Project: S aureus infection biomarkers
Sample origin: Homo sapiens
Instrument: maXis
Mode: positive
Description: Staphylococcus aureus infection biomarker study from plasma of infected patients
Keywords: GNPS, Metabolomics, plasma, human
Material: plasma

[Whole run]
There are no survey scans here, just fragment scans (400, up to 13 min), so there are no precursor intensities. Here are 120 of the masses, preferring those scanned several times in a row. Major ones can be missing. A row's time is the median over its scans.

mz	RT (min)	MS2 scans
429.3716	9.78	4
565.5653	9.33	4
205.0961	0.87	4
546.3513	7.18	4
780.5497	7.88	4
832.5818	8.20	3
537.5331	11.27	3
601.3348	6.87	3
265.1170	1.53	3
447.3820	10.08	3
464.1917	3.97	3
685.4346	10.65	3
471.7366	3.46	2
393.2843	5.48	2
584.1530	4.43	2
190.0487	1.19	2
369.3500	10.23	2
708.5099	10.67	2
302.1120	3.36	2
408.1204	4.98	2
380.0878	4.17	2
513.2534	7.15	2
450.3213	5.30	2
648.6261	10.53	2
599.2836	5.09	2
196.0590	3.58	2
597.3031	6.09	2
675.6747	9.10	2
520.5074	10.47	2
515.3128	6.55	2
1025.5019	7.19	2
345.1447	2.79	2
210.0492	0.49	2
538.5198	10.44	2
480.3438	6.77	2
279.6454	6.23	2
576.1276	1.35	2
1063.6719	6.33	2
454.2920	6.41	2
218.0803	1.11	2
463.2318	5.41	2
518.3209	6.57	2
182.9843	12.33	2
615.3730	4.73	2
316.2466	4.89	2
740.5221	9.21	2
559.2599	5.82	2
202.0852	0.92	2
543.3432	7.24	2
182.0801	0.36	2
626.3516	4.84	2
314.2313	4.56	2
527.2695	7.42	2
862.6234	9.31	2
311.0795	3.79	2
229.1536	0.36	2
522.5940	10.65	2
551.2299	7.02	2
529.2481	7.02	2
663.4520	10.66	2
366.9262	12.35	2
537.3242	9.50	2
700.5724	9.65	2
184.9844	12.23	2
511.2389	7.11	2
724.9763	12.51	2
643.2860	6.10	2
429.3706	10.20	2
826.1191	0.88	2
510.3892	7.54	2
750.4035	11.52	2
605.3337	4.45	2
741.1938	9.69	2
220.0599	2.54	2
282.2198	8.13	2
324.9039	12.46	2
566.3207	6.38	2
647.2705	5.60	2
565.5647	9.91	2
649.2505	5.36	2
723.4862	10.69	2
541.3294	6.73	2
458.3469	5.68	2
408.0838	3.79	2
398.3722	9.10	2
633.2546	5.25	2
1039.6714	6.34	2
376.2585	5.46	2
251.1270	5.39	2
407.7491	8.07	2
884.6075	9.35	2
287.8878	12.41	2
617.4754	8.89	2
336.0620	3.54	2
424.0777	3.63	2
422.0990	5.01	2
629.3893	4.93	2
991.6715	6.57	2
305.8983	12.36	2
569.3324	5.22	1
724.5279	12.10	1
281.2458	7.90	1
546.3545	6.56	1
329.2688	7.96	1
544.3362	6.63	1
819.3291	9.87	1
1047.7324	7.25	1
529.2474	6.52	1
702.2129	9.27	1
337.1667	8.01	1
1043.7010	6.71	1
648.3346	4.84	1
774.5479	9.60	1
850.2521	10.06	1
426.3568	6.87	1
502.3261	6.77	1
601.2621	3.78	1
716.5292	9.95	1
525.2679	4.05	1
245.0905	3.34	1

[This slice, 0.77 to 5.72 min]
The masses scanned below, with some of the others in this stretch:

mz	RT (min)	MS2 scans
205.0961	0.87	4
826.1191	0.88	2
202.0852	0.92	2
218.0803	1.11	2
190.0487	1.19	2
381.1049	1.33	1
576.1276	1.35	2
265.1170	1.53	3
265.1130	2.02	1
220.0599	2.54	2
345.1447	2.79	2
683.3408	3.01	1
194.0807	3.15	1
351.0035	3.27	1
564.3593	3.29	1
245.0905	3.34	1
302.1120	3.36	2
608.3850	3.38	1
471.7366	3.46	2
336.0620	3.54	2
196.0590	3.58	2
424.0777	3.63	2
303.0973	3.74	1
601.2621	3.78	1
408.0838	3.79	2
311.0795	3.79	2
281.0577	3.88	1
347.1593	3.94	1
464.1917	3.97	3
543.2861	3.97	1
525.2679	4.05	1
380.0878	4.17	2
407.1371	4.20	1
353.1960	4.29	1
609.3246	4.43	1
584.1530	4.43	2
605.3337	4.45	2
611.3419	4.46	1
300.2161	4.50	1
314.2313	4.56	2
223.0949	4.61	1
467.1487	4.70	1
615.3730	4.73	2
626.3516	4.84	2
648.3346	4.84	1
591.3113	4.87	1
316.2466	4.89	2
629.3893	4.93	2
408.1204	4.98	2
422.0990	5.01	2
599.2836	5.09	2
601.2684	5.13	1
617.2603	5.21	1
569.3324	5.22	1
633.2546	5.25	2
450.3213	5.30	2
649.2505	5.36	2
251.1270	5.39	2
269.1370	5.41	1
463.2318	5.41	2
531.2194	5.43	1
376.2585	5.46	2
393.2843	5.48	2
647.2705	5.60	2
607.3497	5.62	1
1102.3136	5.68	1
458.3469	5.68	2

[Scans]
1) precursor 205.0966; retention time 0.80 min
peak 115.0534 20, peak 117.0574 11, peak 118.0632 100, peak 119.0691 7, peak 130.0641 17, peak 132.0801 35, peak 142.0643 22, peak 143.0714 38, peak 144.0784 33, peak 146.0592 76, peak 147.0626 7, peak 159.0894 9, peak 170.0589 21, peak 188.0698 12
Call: Level 2: Tryptophan | C11H12N2O2 | [M+H]+ | NC(Cc1c[nH]c2ccccc12)C(=O)O. Compound class: Indoles and derivatives.
Annotated peaks: 115.0534: C9H7+ | 117.0574: C8H7N+• | 130.0641: C9H8N+ indolylmethyl (quinolinium) | 132.0801: C9H10N+ from *Cc1c[nH]c2ccccc12 | 142.0643: C10H8N+ | 143.0714: C10H9N+• | 146.0592: C9H8NO+ | 170.0589: C11H8NO+ | 188.0698: C11H10NO2+

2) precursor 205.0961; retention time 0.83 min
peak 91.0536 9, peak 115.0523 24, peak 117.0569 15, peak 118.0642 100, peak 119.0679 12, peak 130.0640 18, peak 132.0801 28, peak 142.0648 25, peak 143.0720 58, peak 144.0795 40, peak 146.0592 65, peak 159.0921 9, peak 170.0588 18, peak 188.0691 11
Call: Putatively Tryptophan (C11H12N2O2, [M+H]+): NC(Cc1c[nH]c2ccccc12)C(=O)O. Class: Organoheterocyclic compounds > Indoles and derivatives.
Annotated peaks: 91.0536: C7H7+ | 117.0569: C8H7N+• | 118.0642: C8H8N+ from *c1c[nH]c2ccccc12 | 130.0640: C9H8N+ indolylmethyl (quinolinium) | 132.0801: C9H10N+ from *Cc1c[nH]c2ccccc12 | 142.0648: C10H8N+ | 143.0720: C10H9N+• | 144.0795: C10H10N+ | 146.0592: C9H8NO+ | 170.0588: C11H8NO+ | 188.0691: C11H10NO2+

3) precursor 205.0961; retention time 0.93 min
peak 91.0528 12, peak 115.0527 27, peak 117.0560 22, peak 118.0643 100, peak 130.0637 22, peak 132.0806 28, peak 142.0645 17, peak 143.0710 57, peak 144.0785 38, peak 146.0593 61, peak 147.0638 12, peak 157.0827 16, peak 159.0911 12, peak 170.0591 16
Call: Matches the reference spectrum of Tryptophan. Formula C11H12N2O2, ion [M+H]+, structure NC(Cc1c[nH]c2ccccc12)C(=O)O. (Organoheterocyclic compounds / Indoles and derivatives).
Annotated peaks: 91.0528: C7H7+ | 115.0527: C9H7+ | 117.0560: C8H7N+• | 118.0643: C8H8N+ from *c1c[nH]c2ccccc12 | 130.0637: C9H8N+ indolylmethyl (quinolinium) | 132.0806: C9H10N+ from *Cc1c[nH]c2ccccc12 | 142.0645: C10H8N+ | 146.0593: C9H8NO+ | 159.0911: C10H11N2+ tryptophan immonium | 170.0591: C11H8NO+

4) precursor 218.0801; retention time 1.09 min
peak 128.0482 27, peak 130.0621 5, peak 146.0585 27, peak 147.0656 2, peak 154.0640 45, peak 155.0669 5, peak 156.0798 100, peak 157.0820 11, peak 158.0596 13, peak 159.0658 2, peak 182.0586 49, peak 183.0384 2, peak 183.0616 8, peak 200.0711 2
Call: Ion formula C12H12NO3+; adduct and structure open. (p = 1.00).
Annotated peaks: 128.0482: C9H6N+ | 146.0585: C9H8NO+ | 154.0640: C11H8N+ | 156.0798: C11H10N+ | 158.0596: C10H8NO+ | 182.0586: C12H8NO+

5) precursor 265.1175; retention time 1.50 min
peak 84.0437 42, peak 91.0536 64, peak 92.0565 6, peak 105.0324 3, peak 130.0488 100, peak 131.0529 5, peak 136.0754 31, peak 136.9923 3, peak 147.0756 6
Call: Neutral formula C13H16N2O4 ([M+H]+); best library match Phenylacetylglutamine, SMILES NC(=O)CCC(NC(=O)Cc1ccccc1)C(=O)O.
Annotated peaks: 84.0437: C4H6NO+ | 91.0536: C7H7+ benzyl/tropylium | 130.0488: C5H8NO3+ from *C(CCC(N)=O)C(=O)O | 136.0754: C8H10NO+ from *NC(=O)Cc1ccccc1 | 147.0756: C5H11N2O3+ from *NC(CCC(N)=O)C(=O)O

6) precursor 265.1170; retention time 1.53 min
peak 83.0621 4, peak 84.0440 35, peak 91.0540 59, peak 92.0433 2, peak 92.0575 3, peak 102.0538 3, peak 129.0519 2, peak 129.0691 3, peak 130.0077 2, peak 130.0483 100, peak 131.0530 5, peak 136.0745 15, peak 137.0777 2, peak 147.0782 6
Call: C13H16N2O4, seen as [M+H]+. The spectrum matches Phenylacetylglutamine, C(CC(N)=O)C(NC(=O)Cc1ccccc1)C(=O)O (MSI level 2). (Carboxylic acids and derivatives).
Annotated peaks: 84.0440: C4H6NO+ | 91.0540: C7H7+ benzyl/tropylium | 129.0691: C10H9+ | 130.0483: C5H8NO3+ from *C(CCC(N)=O)C(=O)O | 136.0745: C8H10NO+ from *NC(=O)Cc1ccccc1

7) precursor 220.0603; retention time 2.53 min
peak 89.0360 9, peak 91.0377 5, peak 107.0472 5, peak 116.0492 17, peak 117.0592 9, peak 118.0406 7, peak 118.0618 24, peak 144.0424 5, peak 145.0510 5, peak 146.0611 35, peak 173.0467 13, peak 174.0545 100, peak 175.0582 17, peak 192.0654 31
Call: C11H10NO4+; most likely C11H9NO4 as [M+H]+. No structure assigned. (p = 0.98).
Structure candidates for C11H9NO4 [M+H]+, most likely first: 4-hydroxy-8-methoxyquinoline-2-carboxylic acid, COc1cccc2c(O)cc(C(=O)O)nc12, p=0.40 | 2-(8-hydroxy-4-oxo-1H-quinolin-2-yl)acetic acid, O=C(O)Cc1cc(=O)c2cccc(O)c2[nH]1, p=0.04 | none of these, p=0.56
Annotated peaks: 116.0492: C8H6N+ | 173.0467: C10H7NO2+• | 174.0545: C10H8NO2+ | 192.0654: C10H10NO3+

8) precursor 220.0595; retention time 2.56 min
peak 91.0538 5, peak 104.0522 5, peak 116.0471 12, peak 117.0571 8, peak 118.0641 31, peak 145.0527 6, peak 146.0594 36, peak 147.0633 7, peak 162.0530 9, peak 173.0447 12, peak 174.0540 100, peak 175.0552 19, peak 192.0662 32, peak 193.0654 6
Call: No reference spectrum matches. Formula: undetermined. Mass differences fit CH2O2 to 174.0540, C2H2O3 to 146.0594. Low-mass fragments fit 118.0641 C8H8N+, 91.0538 C7H7+.

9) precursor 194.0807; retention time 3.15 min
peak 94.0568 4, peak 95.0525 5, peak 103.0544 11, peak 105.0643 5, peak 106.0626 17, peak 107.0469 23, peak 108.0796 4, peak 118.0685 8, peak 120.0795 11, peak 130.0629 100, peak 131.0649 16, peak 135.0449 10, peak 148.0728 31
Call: Ion formula C10H12NO3+; adduct and structure open. This ion alone may not settle the call.

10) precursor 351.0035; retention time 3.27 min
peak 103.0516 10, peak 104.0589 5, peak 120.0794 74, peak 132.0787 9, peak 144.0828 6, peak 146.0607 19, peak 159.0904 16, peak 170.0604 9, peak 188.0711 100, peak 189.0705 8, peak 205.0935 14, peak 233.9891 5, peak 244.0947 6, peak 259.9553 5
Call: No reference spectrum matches. Formula: undetermined. Low-mass fragments fit 120.0794 C8H10N+. Commonly read as 120.0794 (phenylalanine immonium), though other structures fit.

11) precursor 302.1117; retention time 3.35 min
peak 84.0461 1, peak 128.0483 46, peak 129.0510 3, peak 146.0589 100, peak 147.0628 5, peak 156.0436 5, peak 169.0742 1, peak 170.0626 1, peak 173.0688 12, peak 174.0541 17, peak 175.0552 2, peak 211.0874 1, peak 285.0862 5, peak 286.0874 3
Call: C15H16N3O4+; most likely C15H15N3O4 as [M+H]+. No structure assigned. (p = 0.96).
Structure candidates for C15H15N3O4 [M+H]+, most likely first: 5-amino-5-oxo-2-(quinoline-2-carbonylamino)pentanoic acid, NC(=O)CCC(NC(=O)c1ccc2ccccc2n1)C(=O)O (in silico), p=0.19 | none of these, p=0.81
Annotated peaks: 128.0483: C9H6N+ | 146.0589: C9H8NO+ | 156.0436: C10H6NO+ | 174.0541: C10H8NO2+ | 285.0862: C15H13N2O4+

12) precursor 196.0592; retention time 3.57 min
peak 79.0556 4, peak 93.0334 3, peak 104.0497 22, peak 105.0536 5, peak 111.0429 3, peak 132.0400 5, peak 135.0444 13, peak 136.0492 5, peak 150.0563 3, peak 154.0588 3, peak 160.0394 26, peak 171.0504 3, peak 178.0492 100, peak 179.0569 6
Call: C9H10NO4+; most likely C9H9NO4 as [M+H]+. No structure assigned. (p = 0.88).
Structure candidates for C9H9NO4 [M+H]+, most likely first: 2-hydroxy-3H-isoquinoline-1,3,4-triol, OC1=c2ccccc2=C(O)N(O)C1O, p=0.06 | 4,7,8-trihydroxy-3,4-dihydro-2H-isoquinolin-1-one, O=C1NCC(O)c2ccc(O)c(O)c21, p=0.04 | none of these, p=0.90
Annotated peaks: 104.0497: C7H6N+ | 178.0492: C9H8NO3+

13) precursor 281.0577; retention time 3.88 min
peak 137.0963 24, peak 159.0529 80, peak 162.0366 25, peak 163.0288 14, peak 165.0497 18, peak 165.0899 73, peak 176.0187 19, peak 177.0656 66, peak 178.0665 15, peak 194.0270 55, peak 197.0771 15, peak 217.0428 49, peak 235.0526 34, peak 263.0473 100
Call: C12H13N2O4S+; most likely C12H12N2O4S as [M+H]+. No structure assigned. (p = 0.85).
Annotated peaks: 162.0366: C9H8NS+ | 165.0899: C10H13O2+ | 177.0656: C9H9N2O2+ | 217.0428: C11H9N2OS+ | 235.0526: C11H11N2O2S+ | 263.0473: C12H11N2O3S+

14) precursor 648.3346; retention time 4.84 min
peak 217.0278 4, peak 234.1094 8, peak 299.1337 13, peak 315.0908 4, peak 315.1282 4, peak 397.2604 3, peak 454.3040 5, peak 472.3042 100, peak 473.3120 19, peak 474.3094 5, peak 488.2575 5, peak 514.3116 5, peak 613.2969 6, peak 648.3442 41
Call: C32H51NNaO11+; most likely C32H51NO11 as [M+Na]+. No structure assigned. This scan alone may not settle the call. (p = 0.90).
Structure candidates for C32H51NO11 [M+Na]+, most likely first: Glycochenodeoxycholic acid 3-glucuronide, CC(CCC(=O)NCC(=O)O)C1CCC2C3C(O)CC4CC(OC5OC(C(=O)O)C(O)C(O)C5O)CCC4(C)C3CCC12C, p=0.11 | CC(CCC(=O)NCC(=O)O)C1CCC2C3CCC4CC(OC5OC(C(=O)O)C(O)C(O)C5O)CCC4(C)C3CC(O)C12C (in silico), p=0.08 | none of these, p=0.81
Annotated peaks: 234.1094: C11H17NNaO3+ | 315.0908: C10H19O11+ | 315.1282: C11H23O10+ | 472.3042: C28H42NO5+ | 473.3120: C28H43NO5+• | 488.2575: C25H39NNaO7+

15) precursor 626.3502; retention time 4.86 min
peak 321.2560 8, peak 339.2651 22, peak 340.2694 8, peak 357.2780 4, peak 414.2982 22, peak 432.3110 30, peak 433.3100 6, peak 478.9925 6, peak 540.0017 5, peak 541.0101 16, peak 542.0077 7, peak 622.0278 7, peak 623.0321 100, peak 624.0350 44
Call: Comes out with scan 14, and together they fit one molecule, C32H51NO11, as [M+Na]+ there and [M+H]+ here. So this ion is probably C32H52NO11+.

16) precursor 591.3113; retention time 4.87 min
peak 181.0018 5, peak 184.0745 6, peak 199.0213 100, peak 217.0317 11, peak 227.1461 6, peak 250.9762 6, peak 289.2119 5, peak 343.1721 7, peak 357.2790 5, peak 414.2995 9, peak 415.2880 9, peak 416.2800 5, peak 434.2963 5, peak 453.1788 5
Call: C30H48NaO10+; most likely C30H48O10 as [M+Na]+. No structure assigned.

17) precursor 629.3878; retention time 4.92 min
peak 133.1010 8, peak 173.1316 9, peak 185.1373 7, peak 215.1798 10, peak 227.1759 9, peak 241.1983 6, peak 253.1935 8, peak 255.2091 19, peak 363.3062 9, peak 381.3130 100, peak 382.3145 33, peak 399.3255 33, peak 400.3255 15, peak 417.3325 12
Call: C33H57O11+; most likely C33H56O11 as [M+H]+. No structure assigned.

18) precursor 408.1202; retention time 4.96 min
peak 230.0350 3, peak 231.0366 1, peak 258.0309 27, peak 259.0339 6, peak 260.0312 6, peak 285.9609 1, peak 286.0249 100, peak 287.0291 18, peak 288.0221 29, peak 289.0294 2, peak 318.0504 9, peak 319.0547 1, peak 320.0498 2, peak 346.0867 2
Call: Best ion formula, uncertain: C20H23ClNO6+.

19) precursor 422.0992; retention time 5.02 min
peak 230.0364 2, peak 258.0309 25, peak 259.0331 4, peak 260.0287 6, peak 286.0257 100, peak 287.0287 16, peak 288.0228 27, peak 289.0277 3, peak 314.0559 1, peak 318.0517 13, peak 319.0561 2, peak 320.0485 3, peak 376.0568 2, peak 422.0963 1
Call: [M+H]+ of C20H20ClNO7, probably O-Des[2-aminoethyl]-O-carboxymethyl dehydroamlodipine, CCOC(=O)c1c(COCC(=O)O)nc(C)c(C(=O)OC)c1-c1ccccc1Cl. (p = 0.88). Class: Benzene and substituted derivatives.
Structure candidates for C20H20ClNO7 [M+H]+, most likely first: O-Des[2-aminoethyl]-O-carboxymethyl dehydroamlodipine, CCOC(=O)c1c(COCC(=O)O)nc(C)c(C(=O)OC)c1-c1ccccc1Cl, p=0.88 | none of these, p=0.12
Annotated peaks: 258.0309: C14H9ClNO2+ | 286.0257: C15H9ClNO3+ | 318.0517: C16H13ClNO4+ | 422.0963: C20H21ClNO7+ precursor

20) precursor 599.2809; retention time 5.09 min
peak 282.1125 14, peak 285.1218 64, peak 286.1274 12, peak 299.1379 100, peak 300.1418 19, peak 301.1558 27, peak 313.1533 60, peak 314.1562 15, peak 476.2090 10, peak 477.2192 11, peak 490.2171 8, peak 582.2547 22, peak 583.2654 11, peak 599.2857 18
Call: [M+H]+ of C34H38N4O6; a weak lead is C=CC1=C(C)C(=Cc2[nH]c(Cc3[nH]c(C=C4NC(=O)C(C)=C4C=C)c(C)c3CCC(=O)O)c(CCC(=O)OC)c2C)NC1=O or something close to it. (p = 0.51). Class: Tetrapyrroles and derivatives.
Structure candidates for C34H38N4O6 [M+H]+, most likely first: C=CC1=C(C)C(=Cc2[nH]c(Cc3[nH]c(C=C4NC(=O)C(C)=C4C=C)c(C)c3CCC(=O)O)c(CCC(=O)OC)c2C)NC1=O, p=0.10 | C=CC1=C(C)C(=O)NC1=Cc1[nH]c(Cc2[nH]c(C=C3NC(=O)C(C)=C3C=C)c(C)c2CCC(=O)OC)c(CCC(=O)O)c1C, p=0.04 | none of these, p=0.86
Annotated peaks: 282.1125: C20H14N2+• | 285.1218: C16H17N2O3+ | 299.1379: C17H19N2O3+ | 301.1558: C22H21O+ | 313.1533: C18H21N2O3+ | 490.2171: C29H32NO6+ | 582.2547: C34H36N3O6+ | 583.2654: C34H37N3O6+• | 599.2857: C34H39N4O6+ precursor

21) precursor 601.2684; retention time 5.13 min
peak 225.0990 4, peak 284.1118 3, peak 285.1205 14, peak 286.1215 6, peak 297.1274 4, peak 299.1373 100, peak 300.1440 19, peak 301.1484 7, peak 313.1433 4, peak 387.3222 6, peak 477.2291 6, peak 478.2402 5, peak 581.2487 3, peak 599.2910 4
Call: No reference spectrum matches. Formula candidates: C26H41N4O12+, score 0.12.

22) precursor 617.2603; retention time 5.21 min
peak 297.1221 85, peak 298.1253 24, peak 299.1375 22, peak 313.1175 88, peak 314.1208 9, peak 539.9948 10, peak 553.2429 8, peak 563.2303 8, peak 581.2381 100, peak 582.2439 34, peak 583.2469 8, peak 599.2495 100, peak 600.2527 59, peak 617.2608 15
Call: Best ion formula, uncertain: C33H37N4O8+. This scan alone may not settle the call. (p = 0.74).
Annotated peaks: 297.1221: C17H17N2O3+ | 299.1375: C17H19N2O3+ | 313.1175: C17H17N2O4+ | 553.2429: C32H33N4O5+ | 581.2381: C33H33N4O6+ | 599.2495: C33H35N4O7+ | 600.2527: C33H36N4O7+• | 617.2608: C33H37N4O8+ precursor

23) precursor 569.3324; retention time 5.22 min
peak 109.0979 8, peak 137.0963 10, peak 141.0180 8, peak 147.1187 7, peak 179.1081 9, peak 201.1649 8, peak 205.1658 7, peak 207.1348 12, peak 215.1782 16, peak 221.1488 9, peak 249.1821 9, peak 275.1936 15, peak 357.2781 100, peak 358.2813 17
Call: C30H49O10+; most likely C30H48O10 as [M+H]+. No structure assigned. (p = 0.81). Class: Steroids and steroid derivatives.
Structure candidates for C30H48O10 [M+H]+, most likely first: hyodeoxycholate 6-O-(beta-glucuronate), CC(CCC(=O)O)C1CCC2C3CC(OC4OC(C(=O)O)C(O)C(O)C4O)C4CC(O)CCC4(C)C3CCC12C, p=0.07 | CC(CCC(=O)O)C1CCC2C3C(O)CC4CC(OC5OC(C(=O)O)C(O)C(O)C5O)CCC4(C)C3CCC12C, p=0.04 | none of these, p=0.89
Annotated peaks: 141.0180: C6H5O4+ | 215.1782: C16H23+ | 249.1821: C16H25O2+ | 357.2781: C24H37O2+

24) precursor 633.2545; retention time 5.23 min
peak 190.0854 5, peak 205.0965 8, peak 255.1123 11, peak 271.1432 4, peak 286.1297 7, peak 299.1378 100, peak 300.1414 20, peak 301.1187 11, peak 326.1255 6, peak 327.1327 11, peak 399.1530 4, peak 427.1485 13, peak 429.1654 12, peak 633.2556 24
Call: Best ion formula, uncertain: C33H37N4O9+. (p = 0.66).
Annotated peaks: 190.0854: C11H12NO2+ | 205.0965: C11H13N2O2+ | 255.1123: C15H15N2O2+ | 271.1432: C16H19N2O2+ | 299.1378: C17H19N2O3+ | 301.1187: C19H15N3O+• | 326.1255: C21H16N3O+ | 327.1327: C18H19N2O4+ | 399.1530: C21H23N2O6+ | 427.1485: C22H23N2O7+ | 633.2556: C33H37N4O9+ precursor

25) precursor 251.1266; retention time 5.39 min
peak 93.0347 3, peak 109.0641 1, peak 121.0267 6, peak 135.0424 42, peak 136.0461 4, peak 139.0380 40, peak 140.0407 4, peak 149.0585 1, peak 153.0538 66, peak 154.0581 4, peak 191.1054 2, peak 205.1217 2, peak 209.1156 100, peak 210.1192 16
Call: C14H19O4+; most likely C14H18O4 as [M+H]+. No structure assigned. (p = 0.79).
Annotated peaks: 121.0267: C7H5O2+ | 135.0424: C8H7O2+ | 139.0380: C7H7O3+ | 153.0538: C8H9O3+ | 209.1156: C12H17O3+

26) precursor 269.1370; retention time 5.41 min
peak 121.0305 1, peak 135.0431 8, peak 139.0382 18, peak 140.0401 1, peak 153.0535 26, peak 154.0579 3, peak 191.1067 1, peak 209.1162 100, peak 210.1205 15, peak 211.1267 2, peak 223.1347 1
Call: [M+H]+ of C14H20O5; best candidate, uncertain: CCCCCc1oc(CCC(=O)O)c(C(=O)O)c1C. (p = 0.62).
Structure candidates for C14H20O5 [M+H]+, most likely first: CCCCCc1oc(CCC(=O)O)c(C(=O)O)c1C, p=0.62 | none of these, p=0.38
Annotated peaks: 135.0431: C8H7O2+ | 139.0382: C7H7O3+ | 153.0535: C8H9O3+ | 209.1162: C12H17O3+

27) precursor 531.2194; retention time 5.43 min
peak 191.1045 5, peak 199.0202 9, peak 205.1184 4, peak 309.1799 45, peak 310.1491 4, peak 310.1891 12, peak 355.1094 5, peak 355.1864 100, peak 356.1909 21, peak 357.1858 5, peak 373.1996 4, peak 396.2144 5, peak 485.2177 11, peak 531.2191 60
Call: C26H36NaO10+; most likely C26H36O10 as [M+Na]+. No structure assigned. (p = 0.89).
Annotated peaks: 191.1045: C12H15O2+ | 199.0202: C6H8NaO6+ | 205.1184: C11H18NaO2+ | 309.1799: C19H26NaO2+ | 355.1864: C20H28NaO4+ | 357.1858: C16H30NaO7+ | 373.1996: C22H29O5+ | 531.2191: C26H36NaO10+ precursor

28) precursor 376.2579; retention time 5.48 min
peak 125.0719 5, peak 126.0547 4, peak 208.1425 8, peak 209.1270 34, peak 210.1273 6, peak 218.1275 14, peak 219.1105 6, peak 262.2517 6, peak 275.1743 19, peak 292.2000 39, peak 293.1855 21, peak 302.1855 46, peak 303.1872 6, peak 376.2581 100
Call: [M+H]+ of C21H33N3O3, probably CC(C)(C)C(=O)Nc1cc(NC(=O)C(C)(C)C)cc(NC(=O)C(C)(C)C)c1. (p = 0.70).
Structure candidates for C21H33N3O3 [M+H]+, most likely first: CC(C)(C)C(=O)Nc1cc(NC(=O)C(C)(C)C)cc(NC(=O)C(C)(C)C)c1, p=0.70 | none of these, p=0.30
Annotated peaks: 126.0547: C6H8NO2+ | 208.1425: C11H18N3O+ | 209.1270: C11H17N2O2+ | 218.1275: C12H16N3O+ | 219.1105: C12H15N2O2+ | 262.2517: C18H32N+ | 275.1743: C16H23N2O2+ from *c1cc(NC(=O)C(C)(C)C)cc(NC(=O)C(C)(C)C)c1 | 292.2000: C16H26N3O2+ from *Nc1cc(NC(=O)C(C)(C)C)cc(NC(=O)C(C)(C)C)c1 | 293.1855: C16H25N2O3+ | 302.1855: C17H24N3O2+ | 376.2581: C21H34N3O3+ precursor

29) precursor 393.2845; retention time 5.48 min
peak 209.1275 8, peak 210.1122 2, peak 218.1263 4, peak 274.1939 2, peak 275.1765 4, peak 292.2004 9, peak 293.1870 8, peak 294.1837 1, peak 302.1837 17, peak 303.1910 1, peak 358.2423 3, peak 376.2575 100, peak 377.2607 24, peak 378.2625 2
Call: Elutes with scan 28, and together they fit one molecule, C21H33N3O3, as [M+H]+ there and [M+NH4]+ here. [M+NH4]+ of C21H33N3O3; best candidate, uncertain: CC(C)(C)C(=O)Nc1cc(NC(=O)C(C)(C)C)cc(NC(=O)C(C)(C)C)c1. (p = 0.67). Class: Benzene and substituted derivatives.
Structure candidates for C21H33N3O3 [M+NH4]+, most likely first: CC(C)(C)C(=O)Nc1cc(NC(=O)C(C)(C)C)cc(NC(=O)C(C)(C)C)c1, p=0.67 | N-[3,5-bis(2-methylbutanoylamino)phenyl]-2-methylbutanamide, CCC(C)C(=O)Nc1cc(NC(=O)C(C)CC)cc(NC(=O)C(C)CC)c1, p=0.05 | none of these, p=0.28
Annotated peaks: 209.1275: C11H17N2O2+ | 292.2004: C16H26N3O2+ | 376.2575: C21H34N3O3+

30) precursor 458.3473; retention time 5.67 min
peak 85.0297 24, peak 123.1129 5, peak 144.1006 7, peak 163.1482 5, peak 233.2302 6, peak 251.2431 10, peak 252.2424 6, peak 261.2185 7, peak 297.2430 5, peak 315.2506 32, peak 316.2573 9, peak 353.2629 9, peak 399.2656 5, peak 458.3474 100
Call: Best ion formula, uncertain: C25H48NO6+.

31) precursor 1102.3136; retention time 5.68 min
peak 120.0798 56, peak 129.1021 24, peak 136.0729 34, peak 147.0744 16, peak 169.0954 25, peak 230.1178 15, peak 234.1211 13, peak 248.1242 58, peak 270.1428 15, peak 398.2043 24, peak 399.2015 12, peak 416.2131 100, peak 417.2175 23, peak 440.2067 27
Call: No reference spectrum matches. Formula: undetermined. Low-mass fragments fit 129.1021 C6H13N2O+, 120.0798 C8H10N+. Commonly read as 120.0798 (phenylalanine immonium), though other structures fit.

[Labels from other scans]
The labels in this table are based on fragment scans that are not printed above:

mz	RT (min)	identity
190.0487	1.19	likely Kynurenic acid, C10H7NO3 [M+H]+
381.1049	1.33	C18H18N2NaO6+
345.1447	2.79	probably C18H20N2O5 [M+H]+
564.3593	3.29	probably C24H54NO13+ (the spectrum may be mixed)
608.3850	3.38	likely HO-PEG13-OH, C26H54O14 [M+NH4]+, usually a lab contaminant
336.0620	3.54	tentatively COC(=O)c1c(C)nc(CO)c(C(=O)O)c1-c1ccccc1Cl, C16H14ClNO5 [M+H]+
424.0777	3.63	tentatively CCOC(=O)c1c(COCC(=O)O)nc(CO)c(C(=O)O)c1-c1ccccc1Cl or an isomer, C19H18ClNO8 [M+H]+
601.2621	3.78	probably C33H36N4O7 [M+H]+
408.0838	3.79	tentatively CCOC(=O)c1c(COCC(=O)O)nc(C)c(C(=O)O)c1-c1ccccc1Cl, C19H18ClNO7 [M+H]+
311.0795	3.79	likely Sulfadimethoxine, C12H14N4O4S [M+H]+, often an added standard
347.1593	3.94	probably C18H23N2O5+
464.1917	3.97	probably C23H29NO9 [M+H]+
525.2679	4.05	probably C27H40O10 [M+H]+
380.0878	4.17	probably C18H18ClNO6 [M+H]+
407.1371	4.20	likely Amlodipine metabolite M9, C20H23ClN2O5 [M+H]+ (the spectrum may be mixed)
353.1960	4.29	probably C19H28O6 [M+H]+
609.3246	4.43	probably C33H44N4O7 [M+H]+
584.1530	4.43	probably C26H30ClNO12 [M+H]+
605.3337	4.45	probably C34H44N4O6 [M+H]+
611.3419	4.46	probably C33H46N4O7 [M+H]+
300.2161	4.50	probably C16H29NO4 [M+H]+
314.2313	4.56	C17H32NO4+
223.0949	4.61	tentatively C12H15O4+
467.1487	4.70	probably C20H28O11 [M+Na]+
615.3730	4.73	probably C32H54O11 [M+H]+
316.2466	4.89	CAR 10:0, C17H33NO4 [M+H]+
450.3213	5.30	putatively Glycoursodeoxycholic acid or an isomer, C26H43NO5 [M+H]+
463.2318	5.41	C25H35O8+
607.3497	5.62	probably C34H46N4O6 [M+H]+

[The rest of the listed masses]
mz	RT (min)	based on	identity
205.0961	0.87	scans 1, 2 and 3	putatively Tryptophan, C11H12N2O2 [M+H]+
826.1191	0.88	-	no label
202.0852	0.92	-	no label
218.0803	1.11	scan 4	C12H12NO3+
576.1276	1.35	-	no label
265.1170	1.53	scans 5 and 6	putatively Phenylacetylglutamine, C13H16N2O4 [M+H]+
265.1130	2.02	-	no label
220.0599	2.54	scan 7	probably C11H9NO4 [M+H]+
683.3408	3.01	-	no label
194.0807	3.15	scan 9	probably C10H12NO3+
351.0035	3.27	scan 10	no label
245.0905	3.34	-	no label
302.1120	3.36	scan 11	probably C15H15N3O4 [M+H]+
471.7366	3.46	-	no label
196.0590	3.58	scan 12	probably C9H9NO4 [M+H]+
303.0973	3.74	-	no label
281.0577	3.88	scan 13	probably C12H12N2O4S [M+H]+
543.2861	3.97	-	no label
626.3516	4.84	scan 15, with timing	probably [M+H]+ of the molecule that gives 648.3346 (C32H51NO11)
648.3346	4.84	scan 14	probably C32H51NO11 [M+Na]+
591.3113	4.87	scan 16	probably C30H48O10 [M+Na]+
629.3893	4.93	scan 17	probably C33H56O11 [M+H]+
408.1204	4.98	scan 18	tentatively C20H23ClNO6+
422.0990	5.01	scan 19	likely O-Des[2-aminoethyl]-O-carboxymethyl dehydroamlodipine, C20H20ClNO7 [M+H]+
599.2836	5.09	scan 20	tentatively C=CC1=C(C)C(=Cc2[nH]c(Cc3[nH]c(C=C4NC(=O)C(C)=C4C=C)c(C)c3CCC(=O)O)c(CCC(=O)OC)c2C)NC1=O or an isomer, C34H38N4O6 [M+H]+
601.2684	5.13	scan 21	no label
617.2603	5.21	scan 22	tentatively C33H37N4O8+
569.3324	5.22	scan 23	probably C30H48O10 [M+H]+
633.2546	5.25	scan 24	tentatively C33H37N4O9+
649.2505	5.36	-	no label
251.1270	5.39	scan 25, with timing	probably [M+H-H2O]+ of the molecule that gives 269.1370 (tentatively CCCCCc1oc(CCC(=O)O)c(C(=O)O)c1C)
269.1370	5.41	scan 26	tentatively CCCCCc1oc(CCC(=O)O)c(C(=O)O)c1C, C14H20O5 [M+H]+
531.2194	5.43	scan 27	probably C26H36O10 [M+Na]+
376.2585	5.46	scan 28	likely CC(C)(C)C(=O)Nc1cc(NC(=O)C(C)(C)C)cc(NC(=O)C(C)(C)C)c1, C21H33N3O3 [M+H]+, usually a lab contaminant
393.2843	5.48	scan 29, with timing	probably [M+NH4]+ of the molecule that gives 376.2585 (C21H33N3O3), usually a lab contaminant
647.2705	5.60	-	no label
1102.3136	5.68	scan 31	no label
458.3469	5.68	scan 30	tentatively C25H48NO6+

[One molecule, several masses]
- At 4.84 min, 2 masses probably come from one molecule, C32H51NO11: 648.3346 [M+Na]+ and 626.3516 [M+H]+.
- At 5.41 min, 2 masses probably come from one molecule, tentatively CCCCCc1oc(CCC(=O)O)c(C(=O)O)c1C (C14H20O5): 269.1370 [M+H]+ and 251.1270 [M+H-H2O]+.
- At 5.46 min, 2 masses probably come from one molecule, likely CC(C)(C)C(=O)Nc1cc(NC(=O)C(C)(C)C)cc(NC(=O)C(C)(C)C)c1 (C21H33N3O3), usually a lab contaminant: 376.2585 [M+H]+ and 393.2843 [M+NH4]+.